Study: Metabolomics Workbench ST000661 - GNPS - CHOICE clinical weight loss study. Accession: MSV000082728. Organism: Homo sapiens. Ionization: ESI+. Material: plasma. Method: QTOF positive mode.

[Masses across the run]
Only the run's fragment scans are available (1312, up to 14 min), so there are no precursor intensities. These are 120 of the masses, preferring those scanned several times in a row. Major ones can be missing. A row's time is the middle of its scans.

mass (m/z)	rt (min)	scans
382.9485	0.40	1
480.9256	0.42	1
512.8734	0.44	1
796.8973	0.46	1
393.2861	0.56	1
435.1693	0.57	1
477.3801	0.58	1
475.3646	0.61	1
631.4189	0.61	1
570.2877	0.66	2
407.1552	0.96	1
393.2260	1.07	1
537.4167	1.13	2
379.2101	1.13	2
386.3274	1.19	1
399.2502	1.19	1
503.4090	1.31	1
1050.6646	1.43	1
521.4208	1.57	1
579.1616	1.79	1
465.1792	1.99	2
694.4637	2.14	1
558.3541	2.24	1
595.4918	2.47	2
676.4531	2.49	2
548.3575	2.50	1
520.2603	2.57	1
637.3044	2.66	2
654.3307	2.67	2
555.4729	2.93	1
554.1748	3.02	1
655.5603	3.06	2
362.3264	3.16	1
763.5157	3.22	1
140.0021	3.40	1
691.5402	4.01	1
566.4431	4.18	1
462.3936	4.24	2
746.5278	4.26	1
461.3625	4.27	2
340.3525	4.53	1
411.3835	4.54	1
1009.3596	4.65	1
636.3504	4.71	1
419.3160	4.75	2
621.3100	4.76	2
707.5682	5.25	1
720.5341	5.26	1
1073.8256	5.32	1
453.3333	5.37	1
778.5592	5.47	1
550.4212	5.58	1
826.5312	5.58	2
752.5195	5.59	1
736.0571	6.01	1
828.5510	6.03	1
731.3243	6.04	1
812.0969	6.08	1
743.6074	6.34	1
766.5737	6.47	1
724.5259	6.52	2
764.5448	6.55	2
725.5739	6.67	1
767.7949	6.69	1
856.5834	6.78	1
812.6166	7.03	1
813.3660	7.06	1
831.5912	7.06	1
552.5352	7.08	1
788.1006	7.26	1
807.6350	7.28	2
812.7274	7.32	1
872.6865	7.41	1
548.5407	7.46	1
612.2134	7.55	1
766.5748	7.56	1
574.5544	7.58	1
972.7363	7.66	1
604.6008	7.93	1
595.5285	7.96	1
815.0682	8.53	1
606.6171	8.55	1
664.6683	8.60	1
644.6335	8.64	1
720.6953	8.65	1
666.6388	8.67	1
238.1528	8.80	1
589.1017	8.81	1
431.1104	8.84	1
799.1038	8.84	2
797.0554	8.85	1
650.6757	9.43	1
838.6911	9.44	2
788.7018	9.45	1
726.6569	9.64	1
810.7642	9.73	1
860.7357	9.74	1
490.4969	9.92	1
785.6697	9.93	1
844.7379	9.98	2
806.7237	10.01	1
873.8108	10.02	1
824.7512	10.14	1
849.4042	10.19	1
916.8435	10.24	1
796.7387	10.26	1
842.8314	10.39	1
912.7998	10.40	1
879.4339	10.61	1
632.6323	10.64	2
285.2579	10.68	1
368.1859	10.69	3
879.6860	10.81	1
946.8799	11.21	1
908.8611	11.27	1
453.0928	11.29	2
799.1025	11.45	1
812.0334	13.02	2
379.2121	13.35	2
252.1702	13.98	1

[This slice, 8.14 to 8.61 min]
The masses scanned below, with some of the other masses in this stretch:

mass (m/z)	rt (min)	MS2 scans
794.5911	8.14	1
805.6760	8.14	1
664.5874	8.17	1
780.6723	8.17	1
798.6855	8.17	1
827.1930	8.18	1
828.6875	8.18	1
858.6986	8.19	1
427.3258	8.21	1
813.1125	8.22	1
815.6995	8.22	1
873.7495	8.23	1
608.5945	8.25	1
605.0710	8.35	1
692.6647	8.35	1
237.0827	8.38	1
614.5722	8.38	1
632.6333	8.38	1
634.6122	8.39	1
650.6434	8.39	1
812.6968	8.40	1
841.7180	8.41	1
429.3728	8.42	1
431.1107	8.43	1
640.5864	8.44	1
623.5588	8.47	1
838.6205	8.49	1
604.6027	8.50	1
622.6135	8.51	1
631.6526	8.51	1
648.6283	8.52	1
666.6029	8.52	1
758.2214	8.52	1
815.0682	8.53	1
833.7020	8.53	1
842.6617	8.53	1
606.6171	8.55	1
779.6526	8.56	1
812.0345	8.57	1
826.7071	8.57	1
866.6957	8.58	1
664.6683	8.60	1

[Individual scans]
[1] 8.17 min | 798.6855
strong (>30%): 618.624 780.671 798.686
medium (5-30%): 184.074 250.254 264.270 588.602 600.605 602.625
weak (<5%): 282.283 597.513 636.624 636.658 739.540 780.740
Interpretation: C47H92NO8+; most likely C47H91NO8 as [M+H]+. No structure assigned. (p = 1.00).
Peak assignments: 250.254 = C17H32N+ | 264.270 = C18H34N+ | 602.625 = C41H80NO+ | 780.671 = C47H90NO7+ | 798.686 = precursor

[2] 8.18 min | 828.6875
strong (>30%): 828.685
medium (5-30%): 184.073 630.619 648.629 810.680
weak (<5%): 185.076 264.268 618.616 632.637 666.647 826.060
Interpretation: Best formula C48H93NO9 as [M+H]+; not identified further.
Peak assignments: 264.268 = C18H34N+ | 630.619 = C42H80NO2+ | 632.637 = C42H82NO2+ | 648.629 = C42H82NO3+ | 810.680 = C48H92NO8+ | 828.685 = precursor

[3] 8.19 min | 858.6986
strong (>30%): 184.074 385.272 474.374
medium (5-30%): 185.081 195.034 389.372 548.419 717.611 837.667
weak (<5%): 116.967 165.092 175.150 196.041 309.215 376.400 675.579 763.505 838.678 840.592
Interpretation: [M+H]+ of PC 41:1, C49H96NO8P (rule-based lipid annotation). Only the total of carbons and double bonds is known.
Peak assignments: 184.074 = C5H15NO4P+ | 185.081 = C9H13O4+ | 385.272 = C18H42O6P+ | 474.374 = C26H53NO4P+

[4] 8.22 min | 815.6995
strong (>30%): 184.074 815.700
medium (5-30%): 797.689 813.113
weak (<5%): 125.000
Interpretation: Level 3: SM 42:1;O2 | C47H95N2O6P | [M+H]+.
Peak assignments: 125.000 = C2H6O4P+ | 184.074 = C5H15NO4P+ | 797.689 = C47H94N2O5P+ | 815.700 = precursor

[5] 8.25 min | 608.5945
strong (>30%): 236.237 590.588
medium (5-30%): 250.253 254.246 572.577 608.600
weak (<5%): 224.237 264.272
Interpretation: C39H78NO3+; most likely C39H77NO3 as [M+H]+. No structure assigned. (p = 0.97). Class: Sphingolipids.
Peak assignments: 224.237 = C15H30N+ | 236.237 = C16H30N+ | 250.253 = C17H32N+ | 572.577 = C39H74NO+ | 590.588 = C39H76NO2+ | 608.600 = precursor

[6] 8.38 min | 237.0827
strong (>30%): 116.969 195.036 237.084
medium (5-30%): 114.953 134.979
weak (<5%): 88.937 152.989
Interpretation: Reads as inorganic or metal-containing ion. (p = 0.93)

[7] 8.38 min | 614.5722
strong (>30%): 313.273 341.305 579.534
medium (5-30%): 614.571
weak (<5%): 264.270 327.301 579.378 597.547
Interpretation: Fragments are those of a diacylglycerol. Mass fits DG 16:0_18:0, C37H72O5, as [M+NH4]+.
Peak assignments: 313.273 = C19H37O3+ | 341.305 = C21H41O3+ | 579.534 = C37H71O4+ | 597.547 = C37H73O5+ | 614.571 = precursor

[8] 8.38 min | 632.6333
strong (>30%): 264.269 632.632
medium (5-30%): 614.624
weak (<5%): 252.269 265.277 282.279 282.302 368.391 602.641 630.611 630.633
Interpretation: Composition C42H82NO2+; not identified further. (p = 1.00).
Peak assignments: 252.269 = C17H34N+ | 264.269 = C18H34N+ | 282.279 = C18H36NO+ | 614.624 = C42H80NO+ | 632.632 = precursor

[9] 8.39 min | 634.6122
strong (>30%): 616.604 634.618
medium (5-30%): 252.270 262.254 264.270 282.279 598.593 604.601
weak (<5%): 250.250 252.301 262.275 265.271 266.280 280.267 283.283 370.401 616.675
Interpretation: Level 3: Cer 41:2;O2 | C41H79NO3 | [M+H]+.
Peak assignments: 252.270 = C17H34N+ | 262.254 = C18H32N+ | 264.270 = C18H34N+ | 282.279 = C18H36NO+ | 598.593 = C41H76NO+ | 604.601 = C40H78NO2+ | 616.604 = C41H78NO2+ | 634.618 = precursor

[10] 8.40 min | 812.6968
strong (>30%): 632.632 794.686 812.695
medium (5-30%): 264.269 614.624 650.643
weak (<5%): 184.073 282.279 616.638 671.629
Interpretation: C48H94NO8+; most likely C48H93NO8 as [M+H]+. No structure assigned. (p = 1.00).
Peak assignments: 264.269 = C18H34N+ | 614.624 = C42H80NO+ | 650.643 = C42H84NO3+ | 794.686 = C48H92NO7+ | 812.695 = precursor

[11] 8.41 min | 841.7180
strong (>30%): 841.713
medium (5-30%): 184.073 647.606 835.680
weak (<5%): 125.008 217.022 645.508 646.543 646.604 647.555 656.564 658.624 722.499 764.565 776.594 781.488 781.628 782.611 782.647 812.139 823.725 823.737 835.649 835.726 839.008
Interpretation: Best ion formula, uncertain: C49H98N2O6P+. This ion alone may not settle the call.

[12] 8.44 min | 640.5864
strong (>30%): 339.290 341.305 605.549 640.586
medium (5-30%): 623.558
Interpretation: Fragments are those of a diacylglycerol. Mass fits DG 18:0_18:1, C39H74O5, as [M+NH4]+.
Peak assignments: 339.290 = C21H39O3+ | 341.305 = C21H41O3+ | 605.549 = C39H73O4+ | 640.586 = precursor

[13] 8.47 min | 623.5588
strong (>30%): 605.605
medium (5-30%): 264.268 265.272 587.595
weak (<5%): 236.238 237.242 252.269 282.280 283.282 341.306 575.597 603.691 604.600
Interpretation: Comes out with scan 12, and together they fit one molecule, C39H74O5, as [M+NH4]+ there and [M+H]+ here. So this ion is probably C39H75O5+.

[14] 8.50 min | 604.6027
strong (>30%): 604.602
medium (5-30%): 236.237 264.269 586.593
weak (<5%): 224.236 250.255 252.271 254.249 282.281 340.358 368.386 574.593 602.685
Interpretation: Composition C40H78NO2+; not identified further. (p = 0.99).
Peak assignments: 236.237 = C16H30N+ | 254.249 = C16H32NO+ | 264.269 = C18H34N+ | 282.281 = C18H36NO+ | 574.593 = C39H76NO+ | 586.593 = C40H76NO+ | 604.602 = precursor

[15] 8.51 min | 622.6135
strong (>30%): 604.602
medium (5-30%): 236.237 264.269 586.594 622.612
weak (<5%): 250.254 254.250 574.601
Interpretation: A weak lead: Cer 40:1;O2, C40H79NO3, [M+H]+. (p = 0.56).
Peak assignments: 236.237 = C16H30N+ | 264.269 = C18H34N+ | 586.594 = C40H76NO+ | 604.602 = C40H78NO2+ | 622.612 = precursor

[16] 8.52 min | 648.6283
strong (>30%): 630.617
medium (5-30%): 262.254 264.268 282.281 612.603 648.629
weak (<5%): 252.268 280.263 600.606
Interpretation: C42H82NO3+; most likely C42H81NO3 as [M+H]+. No structure assigned. (p = 0.99).
Peak assignments: 262.254 = C18H32N+ | 282.281 = C18H36NO+ | 630.617 = C42H80NO2+ | 648.629 = precursor

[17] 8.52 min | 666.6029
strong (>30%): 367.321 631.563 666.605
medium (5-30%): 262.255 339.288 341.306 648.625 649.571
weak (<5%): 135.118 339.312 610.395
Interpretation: Lipid: DG 18:1_20:1 (C41H76O5, [M+NH4]+).
Peak assignments: 341.306 = C21H41O3+ | 367.321 = C23H43O3+ | 666.605 = precursor

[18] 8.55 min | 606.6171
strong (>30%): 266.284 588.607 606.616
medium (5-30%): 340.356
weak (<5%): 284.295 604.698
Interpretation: Composition C40H80NO2+; not identified further. (p = 1.00).
Candidates for C40H79NO2 [M+H]+, with the chance of each: N-[(E,2S,3R)-3-hydroxyoctadec-4-en-2-yl]docosanamide, CCCCCCCCCCCCCC=CC(O)C(C)NC(=O)CCCCCCCCCCCCCCCCCCCCC, p=43% | CCCCCCCCCCCCCC=CC(O)CCNC(=O)CCCCCCCCCCCCCCCCCCCCC (in silico), p=3% | CCCCCCCCCCCCCC=CCC(CO)NC(=O)CCCCCCCCCCCCCCCCCCCCC (in silico), p=3% | something else, p=51%
Peak assignments: 266.284 = C18H36N+ | 284.295 = C18H38NO+ | 588.607 = C40H78NO+ | 606.616 = precursor

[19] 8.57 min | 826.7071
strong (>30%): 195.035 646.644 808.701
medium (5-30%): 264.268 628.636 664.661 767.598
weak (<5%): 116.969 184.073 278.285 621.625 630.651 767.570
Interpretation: C49H96NO8+; most likely C49H95NO8 as [M+H]+. No structure assigned. (p = 0.93).
Peak assignments: 264.268 = C18H34N+ | 646.644 = C47H82+• | 664.661 = C43H86NO3+ | 808.701 = C49H94NO7+

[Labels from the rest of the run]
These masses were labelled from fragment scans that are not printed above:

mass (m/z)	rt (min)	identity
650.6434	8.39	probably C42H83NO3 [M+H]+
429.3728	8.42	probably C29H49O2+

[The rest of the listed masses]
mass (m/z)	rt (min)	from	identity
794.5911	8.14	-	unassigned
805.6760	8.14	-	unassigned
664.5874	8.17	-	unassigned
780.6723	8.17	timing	probably [M+H-H2O]+ of the molecule that gives 798.6855 (C47H91NO8)
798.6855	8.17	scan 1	probably C47H91NO8 [M+H]+
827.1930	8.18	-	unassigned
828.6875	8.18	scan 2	probably C48H93NO9 [M+H]+
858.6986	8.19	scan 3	PC 41:1, C49H96NO8P [M+H]+
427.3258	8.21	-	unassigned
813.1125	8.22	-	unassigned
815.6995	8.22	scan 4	SM 42:1;O2, C47H95N2O6P [M+H]+
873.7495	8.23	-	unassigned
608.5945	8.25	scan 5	probably C39H77NO3 [M+H]+
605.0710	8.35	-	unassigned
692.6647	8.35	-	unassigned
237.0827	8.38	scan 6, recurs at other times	probably an inorganic or metal-containing ion (perhaps background, or a peak's tail)
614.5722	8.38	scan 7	DG 16:0_18:0, C37H72O5 [M+NH4]+
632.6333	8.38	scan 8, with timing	probably [M+H-H2O]+ of the molecule that gives 650.6434 (C42H83NO3)
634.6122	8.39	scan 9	Cer 41:2;O2, C41H79NO3 [M+H]+
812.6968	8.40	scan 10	probably C48H93NO8 [M+H]+
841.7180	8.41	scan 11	tentatively C49H98N2O6P+
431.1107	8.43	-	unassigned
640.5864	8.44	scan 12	DG 18:0_18:1, C39H74O5 [M+NH4]+
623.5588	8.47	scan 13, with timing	probably [M+H]+ of the molecule that gives 640.5864 (DG 18:0_18:1)
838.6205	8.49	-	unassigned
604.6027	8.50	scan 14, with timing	probably [M+H-H2O]+ of the molecule that gives 622.6135 (tentatively Cer 40:1;O2)
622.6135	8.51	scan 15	tentatively Cer 40:1;O2, C40H79NO3 [M+H]+
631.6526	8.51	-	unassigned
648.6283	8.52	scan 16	probably C42H81NO3 [M+H]+
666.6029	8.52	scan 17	DG 18:1_20:1, C41H76O5 [M+NH4]+
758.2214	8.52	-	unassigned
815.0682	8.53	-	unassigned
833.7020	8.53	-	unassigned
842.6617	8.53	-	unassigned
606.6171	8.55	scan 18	C40H80NO2+
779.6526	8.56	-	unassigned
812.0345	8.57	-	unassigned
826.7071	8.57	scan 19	probably C49H95NO8 [M+H]+
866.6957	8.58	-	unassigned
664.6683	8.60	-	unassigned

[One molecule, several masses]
- At 8.17 min, 2 masses probably come from one molecule, C47H91NO8: 798.6855 [M+H]+ and 780.6723 [M+H-H2O]+.
- At 8.39 min, 2 masses probably come from one molecule, C42H83NO3: 650.6434 [M+H]+ and 632.6333 [M+H-H2O]+.
- At 8.44 min, 2 masses probably come from one molecule, DG 18:0_18:1 (C39H74O5): 640.5864 [M+NH4]+ and 623.5588 [M+H]+.
- At 8.51 min, 2 masses probably come from one molecule, tentatively Cer 40:1;O2 (C40H79NO3): 622.6135 [M+H]+ and 604.6027 [M+H-H2O]+.